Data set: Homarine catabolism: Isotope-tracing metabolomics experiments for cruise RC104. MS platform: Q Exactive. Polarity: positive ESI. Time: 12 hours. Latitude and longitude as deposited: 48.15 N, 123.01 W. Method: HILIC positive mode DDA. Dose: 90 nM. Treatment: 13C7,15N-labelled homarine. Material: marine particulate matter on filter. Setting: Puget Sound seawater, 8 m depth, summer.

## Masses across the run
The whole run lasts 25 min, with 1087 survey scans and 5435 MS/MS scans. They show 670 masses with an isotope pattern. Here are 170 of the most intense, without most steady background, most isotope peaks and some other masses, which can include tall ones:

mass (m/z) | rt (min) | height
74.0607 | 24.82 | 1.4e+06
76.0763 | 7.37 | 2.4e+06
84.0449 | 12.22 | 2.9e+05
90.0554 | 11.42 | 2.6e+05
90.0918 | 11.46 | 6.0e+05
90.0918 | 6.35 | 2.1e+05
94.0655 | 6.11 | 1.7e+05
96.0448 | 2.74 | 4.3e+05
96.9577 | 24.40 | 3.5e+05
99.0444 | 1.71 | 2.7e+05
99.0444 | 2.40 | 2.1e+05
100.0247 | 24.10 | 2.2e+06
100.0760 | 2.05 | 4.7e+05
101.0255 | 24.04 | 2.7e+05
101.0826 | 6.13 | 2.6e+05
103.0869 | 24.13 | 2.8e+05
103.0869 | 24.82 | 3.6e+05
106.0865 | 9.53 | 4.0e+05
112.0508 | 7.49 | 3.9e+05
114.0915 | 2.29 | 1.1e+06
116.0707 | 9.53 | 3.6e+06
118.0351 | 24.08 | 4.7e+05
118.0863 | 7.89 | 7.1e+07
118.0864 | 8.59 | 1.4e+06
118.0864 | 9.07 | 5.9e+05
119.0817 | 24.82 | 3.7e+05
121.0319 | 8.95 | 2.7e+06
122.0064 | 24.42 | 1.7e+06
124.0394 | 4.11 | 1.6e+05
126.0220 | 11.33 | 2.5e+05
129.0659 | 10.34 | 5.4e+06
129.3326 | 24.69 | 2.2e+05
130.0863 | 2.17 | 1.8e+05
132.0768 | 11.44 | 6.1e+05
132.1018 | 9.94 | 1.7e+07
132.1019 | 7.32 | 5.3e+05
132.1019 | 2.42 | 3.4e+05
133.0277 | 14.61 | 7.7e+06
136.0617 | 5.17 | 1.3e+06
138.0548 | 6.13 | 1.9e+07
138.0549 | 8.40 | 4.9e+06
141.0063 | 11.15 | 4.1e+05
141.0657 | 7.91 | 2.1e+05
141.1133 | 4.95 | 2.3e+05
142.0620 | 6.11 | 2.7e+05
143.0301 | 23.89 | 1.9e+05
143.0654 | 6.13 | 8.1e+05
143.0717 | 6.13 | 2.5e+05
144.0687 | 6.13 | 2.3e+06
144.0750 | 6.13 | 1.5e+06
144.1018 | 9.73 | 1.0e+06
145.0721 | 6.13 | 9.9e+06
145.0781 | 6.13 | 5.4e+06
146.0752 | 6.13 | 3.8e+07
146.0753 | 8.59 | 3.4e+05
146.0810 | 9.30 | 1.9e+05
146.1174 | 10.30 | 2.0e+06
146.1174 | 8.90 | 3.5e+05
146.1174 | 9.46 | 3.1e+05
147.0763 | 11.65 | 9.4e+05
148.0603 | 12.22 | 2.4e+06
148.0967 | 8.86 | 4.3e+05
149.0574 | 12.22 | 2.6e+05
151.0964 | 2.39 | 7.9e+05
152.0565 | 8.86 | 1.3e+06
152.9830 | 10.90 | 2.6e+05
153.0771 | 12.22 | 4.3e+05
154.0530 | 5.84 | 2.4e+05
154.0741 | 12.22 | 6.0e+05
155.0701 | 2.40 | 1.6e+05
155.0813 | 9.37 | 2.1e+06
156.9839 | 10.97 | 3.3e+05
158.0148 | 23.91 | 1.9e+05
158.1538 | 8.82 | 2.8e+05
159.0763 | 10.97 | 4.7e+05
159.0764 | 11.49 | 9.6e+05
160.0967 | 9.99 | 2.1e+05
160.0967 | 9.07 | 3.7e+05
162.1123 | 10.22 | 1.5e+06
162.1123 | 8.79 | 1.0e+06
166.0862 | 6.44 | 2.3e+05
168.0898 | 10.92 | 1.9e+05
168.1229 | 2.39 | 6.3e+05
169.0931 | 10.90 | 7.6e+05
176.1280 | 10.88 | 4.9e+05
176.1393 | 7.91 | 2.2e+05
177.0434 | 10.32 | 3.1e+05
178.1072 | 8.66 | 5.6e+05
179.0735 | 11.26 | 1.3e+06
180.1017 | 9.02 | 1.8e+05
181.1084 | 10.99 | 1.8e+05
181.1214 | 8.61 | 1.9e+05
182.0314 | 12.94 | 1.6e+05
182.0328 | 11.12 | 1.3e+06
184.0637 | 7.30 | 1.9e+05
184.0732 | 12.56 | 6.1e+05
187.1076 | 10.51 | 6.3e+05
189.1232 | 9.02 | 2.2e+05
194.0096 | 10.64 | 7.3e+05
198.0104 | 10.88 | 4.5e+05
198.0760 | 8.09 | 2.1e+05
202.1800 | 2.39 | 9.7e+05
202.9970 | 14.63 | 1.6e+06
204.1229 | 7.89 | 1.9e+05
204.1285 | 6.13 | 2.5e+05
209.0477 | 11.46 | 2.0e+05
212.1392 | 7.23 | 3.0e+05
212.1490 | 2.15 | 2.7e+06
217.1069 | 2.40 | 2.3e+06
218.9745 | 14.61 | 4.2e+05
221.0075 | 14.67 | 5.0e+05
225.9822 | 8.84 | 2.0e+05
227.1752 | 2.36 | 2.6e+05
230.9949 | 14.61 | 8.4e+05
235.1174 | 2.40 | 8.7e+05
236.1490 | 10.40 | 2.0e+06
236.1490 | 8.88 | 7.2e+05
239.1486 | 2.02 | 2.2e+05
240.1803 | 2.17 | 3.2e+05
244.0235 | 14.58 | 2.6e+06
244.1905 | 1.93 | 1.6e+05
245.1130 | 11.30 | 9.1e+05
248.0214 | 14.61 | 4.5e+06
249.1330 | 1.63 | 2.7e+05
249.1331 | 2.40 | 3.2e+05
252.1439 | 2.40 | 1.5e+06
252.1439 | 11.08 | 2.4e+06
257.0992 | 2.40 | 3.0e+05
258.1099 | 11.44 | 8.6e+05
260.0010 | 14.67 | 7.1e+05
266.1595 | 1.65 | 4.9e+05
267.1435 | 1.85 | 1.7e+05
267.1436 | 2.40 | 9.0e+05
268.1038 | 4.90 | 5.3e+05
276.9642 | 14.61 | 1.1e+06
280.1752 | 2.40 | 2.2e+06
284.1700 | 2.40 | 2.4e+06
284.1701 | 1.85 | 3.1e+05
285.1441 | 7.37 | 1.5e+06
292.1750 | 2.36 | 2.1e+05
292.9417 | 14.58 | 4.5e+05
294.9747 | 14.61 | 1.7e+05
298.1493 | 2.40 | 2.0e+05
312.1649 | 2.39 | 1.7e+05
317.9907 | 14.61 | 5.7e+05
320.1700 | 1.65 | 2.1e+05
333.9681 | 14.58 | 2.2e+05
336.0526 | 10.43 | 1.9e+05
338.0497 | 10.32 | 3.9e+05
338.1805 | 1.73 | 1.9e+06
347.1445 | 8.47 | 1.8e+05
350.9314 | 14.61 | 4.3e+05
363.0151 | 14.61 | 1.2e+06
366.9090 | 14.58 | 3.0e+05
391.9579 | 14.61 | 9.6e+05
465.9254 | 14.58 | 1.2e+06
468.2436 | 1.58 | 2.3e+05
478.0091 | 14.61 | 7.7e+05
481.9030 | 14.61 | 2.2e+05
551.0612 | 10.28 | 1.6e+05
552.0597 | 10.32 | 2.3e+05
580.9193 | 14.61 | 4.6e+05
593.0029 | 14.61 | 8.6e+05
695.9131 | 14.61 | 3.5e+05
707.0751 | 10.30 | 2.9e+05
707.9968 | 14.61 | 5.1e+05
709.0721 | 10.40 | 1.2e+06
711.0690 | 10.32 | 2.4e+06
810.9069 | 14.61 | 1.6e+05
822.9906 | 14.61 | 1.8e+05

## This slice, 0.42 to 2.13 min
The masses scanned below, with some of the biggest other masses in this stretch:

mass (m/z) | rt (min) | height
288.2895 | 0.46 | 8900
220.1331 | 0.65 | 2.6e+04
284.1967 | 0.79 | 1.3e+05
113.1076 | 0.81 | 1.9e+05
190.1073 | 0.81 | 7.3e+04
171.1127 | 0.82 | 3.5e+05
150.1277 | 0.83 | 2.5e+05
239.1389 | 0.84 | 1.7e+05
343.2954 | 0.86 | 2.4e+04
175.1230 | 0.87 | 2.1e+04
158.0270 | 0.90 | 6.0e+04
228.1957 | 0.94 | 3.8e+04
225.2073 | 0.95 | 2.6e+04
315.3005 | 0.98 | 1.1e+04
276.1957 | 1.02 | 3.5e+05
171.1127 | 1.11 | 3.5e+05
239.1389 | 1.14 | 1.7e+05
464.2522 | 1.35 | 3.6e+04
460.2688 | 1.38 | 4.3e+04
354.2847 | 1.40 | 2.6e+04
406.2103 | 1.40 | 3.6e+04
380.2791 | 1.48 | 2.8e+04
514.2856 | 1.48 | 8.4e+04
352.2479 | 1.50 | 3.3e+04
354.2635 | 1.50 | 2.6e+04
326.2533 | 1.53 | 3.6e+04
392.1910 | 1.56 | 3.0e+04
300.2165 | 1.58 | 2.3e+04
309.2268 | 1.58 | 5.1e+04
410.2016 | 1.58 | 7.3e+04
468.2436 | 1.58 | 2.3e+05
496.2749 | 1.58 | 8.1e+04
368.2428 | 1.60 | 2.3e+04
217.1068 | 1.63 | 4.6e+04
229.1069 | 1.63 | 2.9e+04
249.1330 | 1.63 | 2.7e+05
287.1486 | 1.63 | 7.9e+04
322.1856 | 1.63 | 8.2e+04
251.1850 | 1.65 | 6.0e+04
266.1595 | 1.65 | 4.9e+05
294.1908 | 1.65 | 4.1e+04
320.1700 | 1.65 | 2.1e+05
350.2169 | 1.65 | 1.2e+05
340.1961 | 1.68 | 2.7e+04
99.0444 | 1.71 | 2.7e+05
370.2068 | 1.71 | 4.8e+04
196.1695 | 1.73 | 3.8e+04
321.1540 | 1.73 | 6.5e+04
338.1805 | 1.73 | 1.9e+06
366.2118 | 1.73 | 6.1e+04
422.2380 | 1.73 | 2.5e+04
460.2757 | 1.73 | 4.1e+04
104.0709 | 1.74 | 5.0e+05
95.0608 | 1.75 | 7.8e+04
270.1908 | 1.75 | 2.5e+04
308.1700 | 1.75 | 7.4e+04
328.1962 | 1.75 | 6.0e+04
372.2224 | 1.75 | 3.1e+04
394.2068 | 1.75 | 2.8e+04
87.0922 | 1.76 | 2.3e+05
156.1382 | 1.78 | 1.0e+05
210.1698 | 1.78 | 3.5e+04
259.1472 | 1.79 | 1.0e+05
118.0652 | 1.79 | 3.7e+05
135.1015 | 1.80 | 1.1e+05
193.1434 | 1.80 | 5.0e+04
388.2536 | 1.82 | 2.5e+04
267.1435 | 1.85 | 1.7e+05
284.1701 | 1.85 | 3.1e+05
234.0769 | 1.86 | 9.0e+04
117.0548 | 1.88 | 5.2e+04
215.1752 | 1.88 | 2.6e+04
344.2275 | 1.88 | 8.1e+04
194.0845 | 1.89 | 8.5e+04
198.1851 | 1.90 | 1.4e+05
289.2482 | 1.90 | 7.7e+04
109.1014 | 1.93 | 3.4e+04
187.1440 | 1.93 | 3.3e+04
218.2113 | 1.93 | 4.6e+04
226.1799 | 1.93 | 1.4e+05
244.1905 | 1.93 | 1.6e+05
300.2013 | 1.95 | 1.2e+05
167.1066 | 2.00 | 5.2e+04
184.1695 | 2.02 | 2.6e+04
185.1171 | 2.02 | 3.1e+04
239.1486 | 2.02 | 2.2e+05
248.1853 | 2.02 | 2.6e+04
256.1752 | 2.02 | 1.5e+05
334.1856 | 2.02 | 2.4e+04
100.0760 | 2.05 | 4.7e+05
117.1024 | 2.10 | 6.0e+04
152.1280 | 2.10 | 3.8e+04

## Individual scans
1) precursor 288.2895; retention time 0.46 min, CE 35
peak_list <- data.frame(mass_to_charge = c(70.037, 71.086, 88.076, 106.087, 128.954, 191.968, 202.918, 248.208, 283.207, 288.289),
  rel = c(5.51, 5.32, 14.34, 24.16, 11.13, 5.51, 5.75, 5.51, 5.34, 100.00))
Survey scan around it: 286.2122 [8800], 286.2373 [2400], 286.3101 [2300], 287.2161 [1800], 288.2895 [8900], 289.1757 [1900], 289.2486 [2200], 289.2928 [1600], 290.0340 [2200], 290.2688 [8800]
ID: Composition C17H38NO2+; not identified further.

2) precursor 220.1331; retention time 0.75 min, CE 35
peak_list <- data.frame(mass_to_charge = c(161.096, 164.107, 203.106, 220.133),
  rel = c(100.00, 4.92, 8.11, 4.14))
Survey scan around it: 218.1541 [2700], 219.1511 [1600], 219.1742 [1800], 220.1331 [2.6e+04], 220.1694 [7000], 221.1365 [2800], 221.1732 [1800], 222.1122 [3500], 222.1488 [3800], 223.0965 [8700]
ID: Composition C13H18NO2+; not identified further. Confidence 0.98.
Annotated peaks:
  220.133 = precursor
  203.106 = C13H15O2+ (NH3 lost)
  164.107 = C10H14NO+ (C3H4O lost)
  161.096 = C11H13O+ (C2H5NO lost)

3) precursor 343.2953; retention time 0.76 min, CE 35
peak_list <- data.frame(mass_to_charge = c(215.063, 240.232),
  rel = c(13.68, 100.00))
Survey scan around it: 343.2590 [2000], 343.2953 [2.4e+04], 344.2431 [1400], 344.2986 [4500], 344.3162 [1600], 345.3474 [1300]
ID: Composition C19H39N2O3+; not identified further. Confidence 1.00. Likely class: Carboxylic acids and derivatives.
Annotated peaks:
  240.232 = C15H30NO+ (C4H9NO2 lost)

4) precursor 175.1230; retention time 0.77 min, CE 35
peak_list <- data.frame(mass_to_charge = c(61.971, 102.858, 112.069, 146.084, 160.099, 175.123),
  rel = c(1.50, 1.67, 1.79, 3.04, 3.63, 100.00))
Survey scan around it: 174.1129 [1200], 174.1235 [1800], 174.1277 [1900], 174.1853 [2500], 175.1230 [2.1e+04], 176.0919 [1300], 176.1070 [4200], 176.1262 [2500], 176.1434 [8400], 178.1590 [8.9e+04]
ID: Composition C11H15N2+; not identified further. Confidence 0.93.
Ranked candidates:
  1-ethyl-2,6-dimethylpyrrolo[1,2-a]pyrazin-2-ium, CCc1c2ccc(C)n2cc[n+]1C as [M]+: 0.14
  3-ethyl-1-methylindol-2-amine, CCc1c(N)n(C)c2ccccc12 as [M+H]+: 0.05
  other: 0.81
Annotated peaks:
  175.123 = precursor
  160.099 = C10H12N2+•
  146.084 = C9H10N2+•

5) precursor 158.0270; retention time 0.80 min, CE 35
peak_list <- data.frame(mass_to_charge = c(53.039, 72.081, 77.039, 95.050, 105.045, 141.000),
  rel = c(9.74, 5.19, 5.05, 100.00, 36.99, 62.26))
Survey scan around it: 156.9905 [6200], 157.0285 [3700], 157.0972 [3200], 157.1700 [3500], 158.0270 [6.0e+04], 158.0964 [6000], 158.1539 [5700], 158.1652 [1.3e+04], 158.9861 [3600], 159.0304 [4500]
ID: Benzenesulfonamide, C6H7NO2S, [M+H]+, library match (level 2). SMILES N=S(=O)(O)c1ccccc1 No standard was run, so an isomer is possible.
Annotated peaks:
  141.000 = C6H5O2S+ (NH3 lost)
  95.050 = C6H7O+ (HNOS lost)
  77.039 = C6H5+ phenyl
  53.039 = C4H5+ (C2H3NO2S lost)

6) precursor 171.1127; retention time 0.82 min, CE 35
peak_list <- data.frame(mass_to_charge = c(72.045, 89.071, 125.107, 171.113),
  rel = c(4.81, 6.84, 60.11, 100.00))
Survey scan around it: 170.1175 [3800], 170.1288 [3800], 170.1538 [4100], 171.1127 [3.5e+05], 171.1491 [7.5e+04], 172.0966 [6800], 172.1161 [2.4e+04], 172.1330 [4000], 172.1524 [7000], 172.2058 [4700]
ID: C8H15N2O2+; most likely C8H14N2O2 as [M+H]+. No structure assigned. Confidence 0.85. Likely class: Carboxylic acids and derivatives.
Annotated peaks:
  171.113 = precursor
  125.107 = C7H13N2+ (CH2O2 lost)
  89.071 = C3H9N2O+ (C5H6O lost)
  72.045 = C3H6NO+ (C5H9NO lost)

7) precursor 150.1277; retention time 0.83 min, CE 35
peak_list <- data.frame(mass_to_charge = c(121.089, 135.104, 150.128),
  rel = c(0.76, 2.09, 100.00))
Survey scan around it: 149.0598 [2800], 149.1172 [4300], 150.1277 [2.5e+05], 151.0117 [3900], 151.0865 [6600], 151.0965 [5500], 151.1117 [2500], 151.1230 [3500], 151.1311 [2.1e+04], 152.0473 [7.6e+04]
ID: Composition C10H16N+; not identified further. Confidence 1.00.
Annotated peaks:
  150.128 = precursor
  135.104 = C9H13N+•
  121.089 = C8H11N+•

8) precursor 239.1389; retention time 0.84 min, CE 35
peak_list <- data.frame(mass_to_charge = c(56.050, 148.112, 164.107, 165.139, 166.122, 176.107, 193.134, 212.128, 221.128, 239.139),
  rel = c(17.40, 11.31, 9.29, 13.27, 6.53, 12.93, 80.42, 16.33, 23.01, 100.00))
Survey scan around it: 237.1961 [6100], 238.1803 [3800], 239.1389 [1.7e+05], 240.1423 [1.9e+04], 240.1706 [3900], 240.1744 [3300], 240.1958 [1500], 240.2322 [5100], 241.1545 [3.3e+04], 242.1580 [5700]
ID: Composition C12H19N2O3+; not identified further. Confidence 0.98. Likely class: Carboxylic acids and derivatives.
Annotated peaks:
  239.139 = precursor
  221.128 = C12H17N2O2+ (H2O lost)
  212.128 = C11H18NO3+ (HCN lost)
  193.134 = C11H17N2O+ (CH2O2 lost)
  176.107 = C11H14NO+ (CH5NO2 lost)
  166.122 = C10H16NO+ (C2H3NO2 lost)
  165.139 = C10H17N2+ (C2H2O3 lost)
  164.107 = C10H14NO+ (C2H5NO2 lost)
  148.112 = C10H14N+ (C2H5NO3 lost)
  56.050 = C3H6N+ (C9H13NO3 lost)

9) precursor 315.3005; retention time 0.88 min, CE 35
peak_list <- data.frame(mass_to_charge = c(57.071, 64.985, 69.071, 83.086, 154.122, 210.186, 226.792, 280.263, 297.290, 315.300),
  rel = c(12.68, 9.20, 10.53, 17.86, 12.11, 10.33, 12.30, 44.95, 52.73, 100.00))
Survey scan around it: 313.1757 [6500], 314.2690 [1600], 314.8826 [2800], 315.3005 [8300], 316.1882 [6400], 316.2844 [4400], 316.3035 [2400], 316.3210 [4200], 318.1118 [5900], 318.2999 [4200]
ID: Composition C18H39N2O2+; not identified further. Confidence 0.99.
Annotated peaks:
  315.300 = precursor
  297.290 = C18H37N2O+ (H2O lost)
  280.263 = C18H34NO+ (H2O + NH3 lost)
  154.122 = C9H16NO+
  83.086 = C6H11+
  69.071 = C5H9+
  57.071 = C4H9+

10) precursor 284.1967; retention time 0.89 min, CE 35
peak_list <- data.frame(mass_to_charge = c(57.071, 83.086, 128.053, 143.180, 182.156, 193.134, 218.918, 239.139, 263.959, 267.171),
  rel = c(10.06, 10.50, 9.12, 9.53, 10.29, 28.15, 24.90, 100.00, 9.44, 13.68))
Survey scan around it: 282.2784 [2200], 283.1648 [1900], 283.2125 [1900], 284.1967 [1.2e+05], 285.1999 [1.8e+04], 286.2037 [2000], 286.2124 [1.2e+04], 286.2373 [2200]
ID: Composition C14H26N3O3+; not identified further. Confidence 0.93.
Annotated peaks:
  267.171 = C14H23N2O3+ (NH3 lost)
  239.139 = C12H19N2O3+ (C2H7N lost)
  193.134 = C11H17N2O+ (C3H9NO2 lost)
  143.180 = C10H23+ (C4H3N3O3 lost)
  83.086 = C6H11+
  57.071 = C4H9+

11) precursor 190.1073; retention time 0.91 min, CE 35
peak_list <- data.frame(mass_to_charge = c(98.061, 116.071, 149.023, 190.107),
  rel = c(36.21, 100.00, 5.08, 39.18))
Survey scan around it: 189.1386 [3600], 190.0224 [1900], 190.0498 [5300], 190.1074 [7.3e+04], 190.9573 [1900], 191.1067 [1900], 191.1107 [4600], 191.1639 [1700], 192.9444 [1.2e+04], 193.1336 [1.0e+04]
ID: Composition C8H16NO4+; not identified further. Confidence 1.00. Likely class: Carboxylic acids and derivatives.
Annotated peaks:
  190.107 = precursor
  116.071 = C5H10NO2+ (C3H6O2 lost)
  98.061 = C5H8NO+ (C3H8O3 lost)

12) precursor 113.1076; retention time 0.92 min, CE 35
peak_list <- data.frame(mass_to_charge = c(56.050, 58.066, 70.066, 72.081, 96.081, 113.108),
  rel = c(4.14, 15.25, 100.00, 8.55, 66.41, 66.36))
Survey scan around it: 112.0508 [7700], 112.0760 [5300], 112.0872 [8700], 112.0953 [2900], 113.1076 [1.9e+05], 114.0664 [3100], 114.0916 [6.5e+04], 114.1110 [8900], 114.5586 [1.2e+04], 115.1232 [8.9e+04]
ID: C6H13N2+; most likely C6H12N2 as [M+H]+. No structure assigned. Confidence 0.96.
Annotated peaks:
  113.108 = precursor
  96.081 = C6H10N+ (NH3 lost)
  72.081 = C4H10N+ (C2H3N lost)
  70.066 = C4H8N+ (C2H5N lost)
  58.066 = C3H8N+ (C3H5N lost)
  56.050 = C3H6N+ (C3H7N lost)

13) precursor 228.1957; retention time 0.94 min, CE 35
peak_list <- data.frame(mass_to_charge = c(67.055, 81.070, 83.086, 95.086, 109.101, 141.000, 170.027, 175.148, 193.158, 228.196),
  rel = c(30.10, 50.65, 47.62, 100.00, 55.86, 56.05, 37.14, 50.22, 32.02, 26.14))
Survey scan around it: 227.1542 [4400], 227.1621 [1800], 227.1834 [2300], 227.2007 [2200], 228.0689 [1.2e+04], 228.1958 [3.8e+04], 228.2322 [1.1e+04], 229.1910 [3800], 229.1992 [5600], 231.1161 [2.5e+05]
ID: Composition C13H26NO2+; not identified further. Confidence 0.99.
Annotated peaks:
  228.196 = precursor
  193.158 = C13H21O+ (H2O + NH3 lost)
  175.148 = C13H19+ (2 H2O + NH3 lost)
  109.101 = C8H13+ (C5H13NO2 lost)
  95.086 = C7H11+ (C6H15NO2 lost)
  83.086 = C6H11+ (C7H15NO2 lost)
  81.070 = C6H9+ (C7H17NO2 lost)
  67.055 = C5H7+ (C8H19NO2 lost)

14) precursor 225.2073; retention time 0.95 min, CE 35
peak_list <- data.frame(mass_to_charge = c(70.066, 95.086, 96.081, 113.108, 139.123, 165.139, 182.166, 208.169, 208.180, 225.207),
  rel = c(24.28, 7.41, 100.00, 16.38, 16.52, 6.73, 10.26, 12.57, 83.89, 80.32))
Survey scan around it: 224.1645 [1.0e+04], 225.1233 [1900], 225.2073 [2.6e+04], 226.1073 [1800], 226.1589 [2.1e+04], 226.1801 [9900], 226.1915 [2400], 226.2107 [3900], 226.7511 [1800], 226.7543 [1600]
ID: C12H25N4+; most likely C12H24N4 as [M+H]+. No structure assigned. Confidence 0.92.
Ranked candidates for C12H24N4 [M+H]+:
  CC1CC2NC(C)NC3NC(C)CC(N1)C23: 0.14
  5,12-dimethyl-1,4,8,11-tetrazacyclotetradeca-4,11-diene, CC1=NCCNCCC(C)=NCCNCC1: 0.10
  CC1CC2NC(C)CC3NC(C)CC(N1)N32: 0.04
  other: 0.72
Annotated peaks:
  225.207 = precursor
  208.180 = C12H22N3+ (NH3 lost)
  182.166 = C10H20N3+ (C2H5N lost)
  165.139 = C10H17N2+ (C2H8N2 lost)
  139.123 = C8H15N2+ (C4H10N2 lost)
  113.108 = C6H13N2+ (C6H12N2 lost)
  96.081 = C6H10N+ (C6H15N3 lost)
  95.086 = C7H11+ (C5H14N4 lost)
  70.066 = C4H8N+ (C8H17N3 lost)

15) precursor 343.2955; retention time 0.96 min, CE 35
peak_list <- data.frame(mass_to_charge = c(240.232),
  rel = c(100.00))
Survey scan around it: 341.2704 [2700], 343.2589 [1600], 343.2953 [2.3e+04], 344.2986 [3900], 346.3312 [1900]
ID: Composition C19H39N2O3+; not identified further. Confidence 1.00. Likely class: Carboxylic acids and derivatives.
Annotated peaks:
  240.232 = C15H30NO+ (C4H9NO2 lost)

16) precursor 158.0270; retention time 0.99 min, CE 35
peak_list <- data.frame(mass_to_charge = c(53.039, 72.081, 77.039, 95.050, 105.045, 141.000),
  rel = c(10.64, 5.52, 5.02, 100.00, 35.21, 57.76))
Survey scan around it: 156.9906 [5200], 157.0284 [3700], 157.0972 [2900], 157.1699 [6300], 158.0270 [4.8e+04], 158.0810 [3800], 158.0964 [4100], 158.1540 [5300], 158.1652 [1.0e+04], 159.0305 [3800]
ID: Neutral formula C6H7NO2S ([M+H]+); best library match Benzenesulfonamide, SMILES N=S(=O)(O)c1ccccc1. No standard was run, so an isomer is possible.
Annotated peaks:
  141.000 = C6H5O2S+ (NH3 lost)
  95.050 = C6H7O+ (HNOS lost)
  77.039 = C6H5+ phenyl
  53.039 = C4H5+ (C2H3NO2S lost)

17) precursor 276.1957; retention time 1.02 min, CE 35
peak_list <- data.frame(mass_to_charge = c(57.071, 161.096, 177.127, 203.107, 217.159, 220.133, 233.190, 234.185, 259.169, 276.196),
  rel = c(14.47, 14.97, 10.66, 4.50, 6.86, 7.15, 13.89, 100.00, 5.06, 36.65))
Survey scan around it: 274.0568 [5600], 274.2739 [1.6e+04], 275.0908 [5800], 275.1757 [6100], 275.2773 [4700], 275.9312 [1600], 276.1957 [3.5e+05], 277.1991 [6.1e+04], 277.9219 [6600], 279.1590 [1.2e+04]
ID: Composition C17H26NO2+; not identified further. Confidence 0.93.
Ranked candidates for C17H25NO2 [M+H]+:
  CC(C)(C)c1cc(C2CC(=O)N2)cc(C(C)(C)C)c1O (in silico): 0.10
  3-(3,5-ditert-butyl-2-hydroxyphenyl)prop-2-enamide, CC(C)(C)c1cc(C=CC(N)=O)c(O)c(C(C)(C)C)c1: 0.03
  other: 0.87
Annotated peaks:
  276.196 = precursor
  259.169 = C17H23O2+ (NH3 lost)
  234.185 = C15H24NO+ (C2H2O lost)
  233.190 = C16H25O+ (HNCO lost)
  220.133 = C13H18NO2+ (C4H8 lost)
  217.159 = C15H21O+ (C2H5NO lost)
  203.107 = C13H15O2+ (C4H11N lost)
  177.127 = C12H17O+ (C5H9NO lost)
  161.096 = C11H13O+ (C6H13NO lost)
  57.071 = C4H9+

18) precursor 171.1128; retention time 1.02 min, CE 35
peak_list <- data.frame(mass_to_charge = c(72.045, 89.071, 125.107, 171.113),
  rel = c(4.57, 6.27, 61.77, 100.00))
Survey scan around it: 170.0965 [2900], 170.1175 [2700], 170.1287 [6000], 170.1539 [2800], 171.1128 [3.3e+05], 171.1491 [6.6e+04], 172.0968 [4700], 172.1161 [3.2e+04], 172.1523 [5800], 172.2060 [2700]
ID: C8H15N2O2+; most likely C8H14N2O2 as [M+H]+. No structure assigned. Confidence 0.85. Likely class: Carboxylic acids and derivatives.
Annotated peaks:
  171.113 = precursor
  125.107 = C7H13N2+ (CH2O2 lost)
  89.071 = C3H9N2O+ (C5H6O lost)
  72.045 = C3H6NO+ (C5H9NO lost)

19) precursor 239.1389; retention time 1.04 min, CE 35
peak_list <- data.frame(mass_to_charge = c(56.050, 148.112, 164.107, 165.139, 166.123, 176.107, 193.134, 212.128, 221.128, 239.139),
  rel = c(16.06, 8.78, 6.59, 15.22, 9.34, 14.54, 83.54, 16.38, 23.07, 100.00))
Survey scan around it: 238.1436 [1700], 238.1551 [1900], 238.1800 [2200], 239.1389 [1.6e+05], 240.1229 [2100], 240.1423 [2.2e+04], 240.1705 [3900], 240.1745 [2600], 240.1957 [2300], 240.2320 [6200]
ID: Composition C12H19N2O3+; not identified further. Confidence 0.98. Likely class: Carboxylic acids and derivatives.
Annotated peaks:
  239.139 = precursor
  221.128 = C12H17N2O2+ (H2O lost)
  212.128 = C11H18NO3+ (HCN lost)
  193.134 = C11H17N2O+ (CH2O2 lost)
  176.107 = C11H14NO+ (CH5NO2 lost)
  166.123 = C10H16NO+ (C2H3NO2 lost)
  165.139 = C10H17N2+ (C2H2O3 lost)
  164.107 = C10H14NO+ (C2H5NO2 lost)
  148.112 = C10H14N+ (C2H5NO3 lost)
  56.050 = C3H6N+ (C9H13NO3 lost)

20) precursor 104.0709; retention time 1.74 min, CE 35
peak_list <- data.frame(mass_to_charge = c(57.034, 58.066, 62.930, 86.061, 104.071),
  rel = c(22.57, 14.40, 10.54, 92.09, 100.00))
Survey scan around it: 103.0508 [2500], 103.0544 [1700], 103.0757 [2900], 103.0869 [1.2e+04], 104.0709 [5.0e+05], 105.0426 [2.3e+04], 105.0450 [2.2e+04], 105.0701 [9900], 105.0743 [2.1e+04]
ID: Likely 3-aminoisobutanoic acid, CC(CN)C(=O)O (C4H9NO2, [M+H]+). Confidence 0.80.
Ranked candidates for C4H9NO2 [M+H]+:
  3-aminoisobutanoic acid, CC(CN)C(=O)O: 0.80
  other: 0.20
Annotated peaks:
  104.071 = precursor
  86.061 = C4H8NO+ (H2O lost)
  58.066 = C3H8N+ (CH2O2 lost)
  57.034 = C3H5O+ (CH5NO lost)

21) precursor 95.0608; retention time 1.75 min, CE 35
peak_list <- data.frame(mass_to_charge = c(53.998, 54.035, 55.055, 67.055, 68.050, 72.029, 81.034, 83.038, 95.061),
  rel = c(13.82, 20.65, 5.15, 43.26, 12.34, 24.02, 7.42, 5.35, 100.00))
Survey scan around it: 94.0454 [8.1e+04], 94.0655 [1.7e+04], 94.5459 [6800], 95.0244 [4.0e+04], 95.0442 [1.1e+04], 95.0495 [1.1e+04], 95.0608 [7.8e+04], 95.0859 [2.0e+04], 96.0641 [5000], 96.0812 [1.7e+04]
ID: No annotation. The spectrum may be mixed.

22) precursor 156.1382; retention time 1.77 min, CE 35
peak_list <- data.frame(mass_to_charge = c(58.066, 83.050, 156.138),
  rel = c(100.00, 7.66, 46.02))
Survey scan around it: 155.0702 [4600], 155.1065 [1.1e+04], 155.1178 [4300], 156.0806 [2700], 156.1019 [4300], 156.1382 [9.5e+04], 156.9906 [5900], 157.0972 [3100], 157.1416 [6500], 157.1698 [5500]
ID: Likely Triacetonamine, CC1(C)CC(=O)CC(C)(C)N1 (C9H17NO, [M+H]+). Confidence 0.85. Likely class: Piperidines.
Ranked candidates for C9H17NO [M+H]+:
  Triacetonamine, CC1(C)CC(=O)CC(C)(C)N1: 0.85
  other: 0.15
Annotated peaks:
  156.138 = precursor
  83.050 = C5H7O+ (C4H11N lost)
  58.066 = C3H8N+ (C6H10O lost)

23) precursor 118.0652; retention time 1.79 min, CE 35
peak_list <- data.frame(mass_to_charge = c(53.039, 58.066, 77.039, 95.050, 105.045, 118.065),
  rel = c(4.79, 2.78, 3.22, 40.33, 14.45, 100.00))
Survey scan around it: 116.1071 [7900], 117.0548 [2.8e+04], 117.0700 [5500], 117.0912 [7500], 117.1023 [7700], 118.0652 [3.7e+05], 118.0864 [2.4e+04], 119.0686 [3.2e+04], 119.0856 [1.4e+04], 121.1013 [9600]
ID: Best ion formula, uncertain: C8H8N+.

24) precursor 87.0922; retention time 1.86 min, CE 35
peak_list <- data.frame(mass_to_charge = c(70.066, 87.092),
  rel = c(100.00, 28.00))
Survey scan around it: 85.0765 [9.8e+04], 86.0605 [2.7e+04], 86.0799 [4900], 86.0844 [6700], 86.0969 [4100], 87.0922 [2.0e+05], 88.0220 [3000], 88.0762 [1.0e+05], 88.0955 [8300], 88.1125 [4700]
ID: C4H11N2+; most likely C4H10N2 as [M+H]+. No structure assigned. Confidence 0.85.
Ranked candidates for C4H10N2 [M+H]+:
  2-methylprop-1-ene-1,1-diamine, CC(C)=C(N)N: 0.11
  1-imino-2-methylpropan-2-amine, CC(C)(N)C=N: 0.04
  but-3-ene-1,1-diamine, C=CCC(N)N: 0.04
  2-(methylideneamino)propan-2-amine, C=NC(C)(C)N: 0.04
  pyrrolidin-3-amine, NC1CCNC1: 0.03
  other: 0.74
Annotated peaks:
  87.092 = precursor
  70.066 = C4H8N+ (NH3 lost)

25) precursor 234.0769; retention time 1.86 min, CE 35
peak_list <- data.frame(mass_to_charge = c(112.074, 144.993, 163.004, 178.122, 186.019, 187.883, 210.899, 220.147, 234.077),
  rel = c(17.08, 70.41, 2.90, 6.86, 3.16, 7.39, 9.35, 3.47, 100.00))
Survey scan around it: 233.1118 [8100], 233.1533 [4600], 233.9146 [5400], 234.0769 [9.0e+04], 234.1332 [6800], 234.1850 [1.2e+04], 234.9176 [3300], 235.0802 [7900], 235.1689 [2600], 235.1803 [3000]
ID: Tentatively C[N+](C)(CCO)CCCS(=O)(=O)[O-] (C7H17NO4S, [M+Na]+). Confidence 0.54. Likely class: Organic sulfonic acids and derivatives.
Ranked candidates for C7H17NO4S [M+Na]+:
  C[N+](C)(CCO)CCCS(=O)(=O)[O-]: 0.54
  other: 0.46
Annotated peaks:
  234.077 = precursor
  163.004 = C3H8NaO4S+ (C4H9N lost)
  144.993 = C3H6NaO3S+ (C4H11NO lost)
  112.074 = C4H11NNaO+ (C3H6O3S lost)

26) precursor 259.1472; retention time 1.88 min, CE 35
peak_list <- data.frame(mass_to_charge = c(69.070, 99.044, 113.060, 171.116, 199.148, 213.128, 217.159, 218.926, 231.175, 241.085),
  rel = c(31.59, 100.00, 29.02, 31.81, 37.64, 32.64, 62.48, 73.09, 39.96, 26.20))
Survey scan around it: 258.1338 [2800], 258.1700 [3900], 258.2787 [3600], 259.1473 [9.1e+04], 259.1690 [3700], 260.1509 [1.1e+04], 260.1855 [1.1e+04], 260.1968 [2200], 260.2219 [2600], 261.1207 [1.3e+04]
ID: Small ions: 113.060 C6H9O2+, 99.044 C5H7O2+, 69.070 C5H9+.

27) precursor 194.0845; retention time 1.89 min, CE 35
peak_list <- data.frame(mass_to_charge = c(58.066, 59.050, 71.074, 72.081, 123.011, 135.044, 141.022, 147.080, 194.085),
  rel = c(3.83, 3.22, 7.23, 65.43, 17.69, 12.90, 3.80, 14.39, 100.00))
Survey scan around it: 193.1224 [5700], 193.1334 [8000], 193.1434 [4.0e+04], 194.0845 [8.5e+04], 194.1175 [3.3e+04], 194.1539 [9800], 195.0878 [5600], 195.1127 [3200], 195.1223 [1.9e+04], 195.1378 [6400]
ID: Best ion formula, uncertain: C7H16NO3S+. Confidence 0.77.
Annotated peaks:
  194.085 = precursor
  123.011 = C3H7O3S+ (C4H9N lost)
  72.081 = C4H10N+ (C3H6O3S lost)
  59.050 = C3H7O+ (C4H9NO2S lost)
  58.066 = C3H8N+ (C4H8O3S lost)

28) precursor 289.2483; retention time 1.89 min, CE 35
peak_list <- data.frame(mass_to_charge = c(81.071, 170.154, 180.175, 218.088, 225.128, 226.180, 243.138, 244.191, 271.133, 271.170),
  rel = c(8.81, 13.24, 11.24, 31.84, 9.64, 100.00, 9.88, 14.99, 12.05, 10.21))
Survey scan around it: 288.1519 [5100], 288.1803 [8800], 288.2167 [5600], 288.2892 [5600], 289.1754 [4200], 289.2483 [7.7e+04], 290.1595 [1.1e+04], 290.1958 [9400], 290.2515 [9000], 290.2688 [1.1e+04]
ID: Precursor loses C2H7N to 244.191. Small ions: 170.154 C10H20NO+, 81.071 C6H9+.

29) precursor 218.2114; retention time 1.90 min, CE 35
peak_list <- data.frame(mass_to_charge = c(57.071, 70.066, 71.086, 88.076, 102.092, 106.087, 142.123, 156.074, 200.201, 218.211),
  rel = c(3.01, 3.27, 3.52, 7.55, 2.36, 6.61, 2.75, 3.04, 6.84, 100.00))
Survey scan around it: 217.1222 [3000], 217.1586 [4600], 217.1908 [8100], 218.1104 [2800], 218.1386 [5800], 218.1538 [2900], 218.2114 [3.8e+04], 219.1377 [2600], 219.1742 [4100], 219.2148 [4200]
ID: Tentatively 2-[2-hydroxyethyl(octyl)amino]ethanol, CCCCCCCCN(CCO)CCO (C12H27NO2, [M+H]+). Confidence 0.57. Likely class: Organonitrogen compounds.
Ranked candidates:
  2-[2-hydroxyethyl(octyl)amino]ethanol, CCCCCCCCN(CCO)CCO as [M+H]+: 0.57
  Dodecanoic acid, CCCCCCCCCCCC(=O)O as [M+NH4]+: 0.07
  other: 0.36
Annotated peaks:
  218.211 = precursor
  200.201 = C12H26NO+ (H2O lost)
  106.087 = C4H12NO2+ (C8H16 lost)
  102.092 = C5H12NO+ (C7H16O lost)
  88.076 = C4H10NO+ (C8H18O lost)
  71.086 = C5H11+ (C7H17NO2 lost)
  70.066 = C4H8N+
  57.071 = C4H9+ (C8H19NO2 lost)

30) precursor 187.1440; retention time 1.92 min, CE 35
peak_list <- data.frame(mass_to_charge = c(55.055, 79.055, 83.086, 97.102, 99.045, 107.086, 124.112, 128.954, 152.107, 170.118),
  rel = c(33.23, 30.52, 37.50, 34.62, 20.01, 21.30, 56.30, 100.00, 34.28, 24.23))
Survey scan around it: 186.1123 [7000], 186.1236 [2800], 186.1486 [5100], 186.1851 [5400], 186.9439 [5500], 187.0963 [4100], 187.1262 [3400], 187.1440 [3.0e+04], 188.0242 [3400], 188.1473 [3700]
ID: C9H19N2O2+; most likely C9H15NO2 as [M+NH4]+. No structure assigned. Confidence 0.76.
Annotated peaks:
  170.118 = C9H16NO2+ (NH3 lost)
  152.107 = C9H14NO+ (H2O + NH3 lost)
  124.112 = C8H14N+ (CH5NO2 lost)
  107.086 = C8H11+
  99.045 = C5H7O2+ (C4H12N2 lost)
  97.102 = C7H13+ (C2H6N2O2 lost)
  83.086 = C6H11+ (C3H8N2O2 lost)
  79.055 = C6H7+
  55.055 = C4H7+ (C5H12N2O2 lost)

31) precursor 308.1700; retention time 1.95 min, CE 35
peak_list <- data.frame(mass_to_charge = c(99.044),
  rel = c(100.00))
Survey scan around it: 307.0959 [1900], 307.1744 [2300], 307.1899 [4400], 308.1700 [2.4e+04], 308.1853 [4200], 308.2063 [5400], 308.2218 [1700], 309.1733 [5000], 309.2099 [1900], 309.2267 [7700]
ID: C13H26NO7+; most likely C13H22O7 as [M+NH4]+. No structure assigned. Confidence 0.92. Likely class: Carboxylic acids and derivatives. This scan alone may not settle the call.
Annotated peaks:
  99.044 = C5H7O2+

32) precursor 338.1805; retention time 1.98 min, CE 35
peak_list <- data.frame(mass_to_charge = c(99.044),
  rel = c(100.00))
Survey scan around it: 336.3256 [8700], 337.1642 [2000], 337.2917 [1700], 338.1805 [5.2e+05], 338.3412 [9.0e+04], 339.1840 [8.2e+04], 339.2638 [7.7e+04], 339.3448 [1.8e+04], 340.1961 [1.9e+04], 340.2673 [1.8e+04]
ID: Tentatively C=CC(=O)OCCOCCOCCOCCOCCC(=O)O (C14H24O8, [M+NH4]+). Confidence 0.67. Likely class: Carboxylic acids and derivatives.
Ranked candidates for C14H24O8 [M+NH4]+:
  C=CC(=O)OCCOCCOCCOCCOCCC(=O)O: 0.67
  C=C1C(=O)OCCOCCOCCOCCOCCOC1O (in silico): 0.03
  other: 0.30
Annotated peaks:
  99.044 = C5H7O2+

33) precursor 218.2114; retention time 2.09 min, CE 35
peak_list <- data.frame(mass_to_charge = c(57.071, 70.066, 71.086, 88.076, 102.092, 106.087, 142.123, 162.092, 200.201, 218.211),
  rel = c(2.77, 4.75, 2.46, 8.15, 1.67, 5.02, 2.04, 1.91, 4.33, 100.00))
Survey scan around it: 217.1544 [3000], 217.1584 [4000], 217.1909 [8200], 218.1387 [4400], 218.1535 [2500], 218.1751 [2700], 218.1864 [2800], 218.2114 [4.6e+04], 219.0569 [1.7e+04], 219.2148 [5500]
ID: Tentatively 2-[2-hydroxyethyl(octyl)amino]ethanol, CCCCCCCCN(CCO)CCO (C12H27NO2, [M+H]+). Confidence 0.57. Likely class: Organonitrogen compounds.
Ranked candidates:
  2-[2-hydroxyethyl(octyl)amino]ethanol, CCCCCCCCN(CCO)CCO as [M+H]+: 0.57
  Dodecanoic acid, CCCCCCCCCCCC(=O)O as [M+NH4]+: 0.07
  other: 0.36
Annotated peaks:
  218.211 = precursor
  200.201 = C12H26NO+ (H2O lost)
  106.087 = C4H12NO2+ (C8H16 lost)
  102.092 = C5H12NO+ (C7H16O lost)
  88.076 = C4H10NO+ (C8H18O lost)
  71.086 = C5H11+ (C7H17NO2 lost)
  70.066 = C4H8N+
  57.071 = C4H9+ (C8H19NO2 lost)

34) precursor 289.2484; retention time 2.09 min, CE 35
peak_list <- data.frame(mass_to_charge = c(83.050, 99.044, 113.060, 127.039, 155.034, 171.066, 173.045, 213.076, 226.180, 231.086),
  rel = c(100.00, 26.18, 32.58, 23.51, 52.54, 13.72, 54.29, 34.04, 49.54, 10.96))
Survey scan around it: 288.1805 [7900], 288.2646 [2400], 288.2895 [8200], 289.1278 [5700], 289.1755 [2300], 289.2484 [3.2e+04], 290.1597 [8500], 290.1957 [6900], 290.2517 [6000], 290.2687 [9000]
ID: Small ions: 83.050 C5H7O+.

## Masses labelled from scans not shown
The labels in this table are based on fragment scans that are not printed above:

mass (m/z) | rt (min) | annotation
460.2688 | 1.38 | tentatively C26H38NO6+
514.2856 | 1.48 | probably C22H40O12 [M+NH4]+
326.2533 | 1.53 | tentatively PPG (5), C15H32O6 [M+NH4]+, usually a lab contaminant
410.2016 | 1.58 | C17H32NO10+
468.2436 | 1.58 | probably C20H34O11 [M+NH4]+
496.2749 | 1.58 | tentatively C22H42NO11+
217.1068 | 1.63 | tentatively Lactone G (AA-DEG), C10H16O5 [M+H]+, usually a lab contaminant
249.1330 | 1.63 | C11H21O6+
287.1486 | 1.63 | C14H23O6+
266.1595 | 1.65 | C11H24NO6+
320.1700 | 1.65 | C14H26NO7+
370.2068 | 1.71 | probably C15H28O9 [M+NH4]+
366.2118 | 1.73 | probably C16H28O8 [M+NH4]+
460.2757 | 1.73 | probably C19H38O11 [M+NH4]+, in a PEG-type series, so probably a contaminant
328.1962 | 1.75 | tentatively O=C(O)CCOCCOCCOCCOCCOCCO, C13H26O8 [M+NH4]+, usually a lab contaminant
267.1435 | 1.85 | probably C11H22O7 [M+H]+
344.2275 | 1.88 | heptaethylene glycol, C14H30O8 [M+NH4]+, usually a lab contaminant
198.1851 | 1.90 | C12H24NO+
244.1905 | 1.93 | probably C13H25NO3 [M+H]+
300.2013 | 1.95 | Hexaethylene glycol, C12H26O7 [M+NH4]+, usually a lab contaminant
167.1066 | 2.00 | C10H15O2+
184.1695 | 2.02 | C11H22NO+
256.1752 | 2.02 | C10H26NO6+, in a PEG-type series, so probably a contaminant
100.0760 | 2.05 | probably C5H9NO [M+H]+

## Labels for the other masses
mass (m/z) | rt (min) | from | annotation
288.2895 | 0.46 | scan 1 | probably C17H38NO2+
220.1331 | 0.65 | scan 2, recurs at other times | C13H18NO2+ (perhaps background, or a peak's tail)
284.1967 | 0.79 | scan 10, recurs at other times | C14H26N3O3+ (perhaps background, or a peak's tail)
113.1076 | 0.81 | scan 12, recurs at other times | probably C6H12N2 [M+H]+ (perhaps background, or a peak's tail)
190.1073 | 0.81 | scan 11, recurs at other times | C8H16NO4+ (perhaps background, or a peak's tail)
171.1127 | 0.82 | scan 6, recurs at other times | probably C8H14N2O2 [M+H]+ (perhaps background, or a peak's tail)
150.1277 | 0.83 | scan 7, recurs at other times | C10H16N+ (perhaps background, or a peak's tail)
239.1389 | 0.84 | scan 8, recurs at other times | C12H19N2O3+ (perhaps background, or a peak's tail)
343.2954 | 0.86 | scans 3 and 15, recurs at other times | C19H39N2O3+ (perhaps background, or a peak's tail)
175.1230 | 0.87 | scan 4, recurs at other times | C11H15N2+ (perhaps background, or a peak's tail)
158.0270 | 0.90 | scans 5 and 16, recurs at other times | putatively Benzenesulfonamide, C6H7NO2S [M+H]+ (perhaps background, or a peak's tail)
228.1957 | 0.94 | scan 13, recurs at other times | C13H26NO2+ (perhaps background, or a peak's tail)
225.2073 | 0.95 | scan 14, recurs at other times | probably C12H24N4 [M+H]+ (perhaps background, or a peak's tail)
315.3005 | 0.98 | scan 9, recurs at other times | C18H39N2O2+ (perhaps background, or a peak's tail)
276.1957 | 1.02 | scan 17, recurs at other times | C17H26NO2+ (perhaps background, or a peak's tail)
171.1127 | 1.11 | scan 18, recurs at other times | probably C8H14N2O2 [M+H]+ (perhaps background, or a peak's tail)
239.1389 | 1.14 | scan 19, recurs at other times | C12H19N2O3+ (perhaps background, or a peak's tail)
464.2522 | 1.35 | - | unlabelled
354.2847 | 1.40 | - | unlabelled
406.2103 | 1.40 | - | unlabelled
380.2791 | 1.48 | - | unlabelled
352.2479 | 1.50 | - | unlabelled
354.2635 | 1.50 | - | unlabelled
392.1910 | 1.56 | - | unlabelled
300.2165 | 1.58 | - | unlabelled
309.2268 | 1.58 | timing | probably [M+H]+ of the molecule that gives 326.2533 (tentatively PPG (5)), usually a lab contaminant
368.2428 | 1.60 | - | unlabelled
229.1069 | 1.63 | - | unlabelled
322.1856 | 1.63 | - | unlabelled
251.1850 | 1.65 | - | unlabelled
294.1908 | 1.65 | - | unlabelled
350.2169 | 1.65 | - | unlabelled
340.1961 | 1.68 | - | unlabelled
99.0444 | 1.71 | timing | probably an in-source fragment of the molecule that gives 338.1805 (tentatively C=CC(=O)OCCOCCOCCOCCOCCC(=O)O), usually a lab contaminant
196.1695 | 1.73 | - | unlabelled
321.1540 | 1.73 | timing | probably [M+H]+ of the molecule that gives 338.1805 (tentatively C=CC(=O)OCCOCCOCCOCCOCCC(=O)O), usually a lab contaminant
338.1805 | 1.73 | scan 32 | tentatively C=CC(=O)OCCOCCOCCOCCOCCC(=O)O, C14H24O8 [M+NH4]+, usually a lab contaminant
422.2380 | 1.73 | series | probably a PEG-type polymer or detergent, one of a series 44.026 Da apart in neutral mass
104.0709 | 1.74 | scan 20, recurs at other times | likely 3-aminoisobutanoic acid, C4H9NO2 [M+H]+ (perhaps background, or a peak's tail)
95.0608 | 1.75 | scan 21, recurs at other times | unlabelled (perhaps background, or a peak's tail)
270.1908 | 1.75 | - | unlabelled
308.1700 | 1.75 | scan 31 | probably C13H22O7 [M+NH4]+
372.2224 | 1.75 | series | probably a PEG-type polymer or detergent, one of a series 44.026 Da apart in neutral mass
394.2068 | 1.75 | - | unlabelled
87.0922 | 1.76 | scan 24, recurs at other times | probably C4H10N2 [M+H]+ (perhaps background, or a peak's tail)
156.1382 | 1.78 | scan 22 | likely Triacetonamine, C9H17NO [M+H]+, usually a lab contaminant
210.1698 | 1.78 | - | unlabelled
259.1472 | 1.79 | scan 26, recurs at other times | unlabelled (perhaps background, or a peak's tail)
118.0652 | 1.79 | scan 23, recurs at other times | tentatively C8H8N+ (perhaps background, or a peak's tail)
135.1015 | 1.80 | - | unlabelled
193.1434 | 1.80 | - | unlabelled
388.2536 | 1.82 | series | probably a PEG-type polymer or detergent, one of a series 44.026 Da apart in neutral mass
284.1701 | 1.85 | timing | probably [M+NH4]+ of the molecule that gives 267.1435 (C11H22O7)
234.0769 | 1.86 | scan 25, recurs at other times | tentatively C[N+](C)(CCO)CCCS(=O)(=O)[O-], C7H17NO4S [M+Na]+, usually a lab contaminant (perhaps background, or a peak's tail)
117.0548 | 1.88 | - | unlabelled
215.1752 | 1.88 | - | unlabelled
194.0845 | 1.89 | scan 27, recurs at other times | tentatively C7H16NO3S+ (perhaps background, or a peak's tail)
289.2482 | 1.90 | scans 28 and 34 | unlabelled
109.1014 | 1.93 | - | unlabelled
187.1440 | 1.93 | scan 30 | probably C9H15NO2 [M+NH4]+
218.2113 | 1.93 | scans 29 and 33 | tentatively 2-[2-hydroxyethyl(octyl)amino]ethanol, C12H27NO2 [M+H]+, usually a lab contaminant
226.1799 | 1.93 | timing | probably [M+H-H2O]+ of the molecule that gives 244.1905 (C13H25NO3)
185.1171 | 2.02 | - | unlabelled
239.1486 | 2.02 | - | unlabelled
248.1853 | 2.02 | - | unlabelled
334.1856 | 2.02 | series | probably a PEG-type polymer or detergent, one of a series 44.026 Da apart in neutral mass
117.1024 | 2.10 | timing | probably [M+NH4]+ of the molecule that gives 100.0760 (C5H9NO)
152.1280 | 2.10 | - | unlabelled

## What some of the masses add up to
- At 1.53 min, 2 masses probably come from one molecule, tentatively PPG (5) (C15H32O6), usually a lab contaminant: 326.2533 [M+NH4]+ and 309.2268 [M+H]+.
- At 1.73 min, 3 masses probably come from one molecule, tentatively C=CC(=O)OCCOCCOCCOCCOCCC(=O)O (C14H24O8), usually a lab contaminant: 338.1805 [M+NH4]+, 321.1540 [M+H]+ and 99.0444 fragment.
- At 1.85 min, 2 masses probably come from one molecule, C11H22O7: 267.1435 [M+H]+ and 284.1701 [M+NH4]+.
- At 1.93 min, 2 masses probably come from one molecule, C13H25NO3: 244.1905 [M+H]+ and 226.1799 [M+H-H2O]+.
- At 2.05 min, 2 masses probably come from one molecule, C5H9NO: 100.0760 [M+H]+ and 117.1024 [M+NH4]+.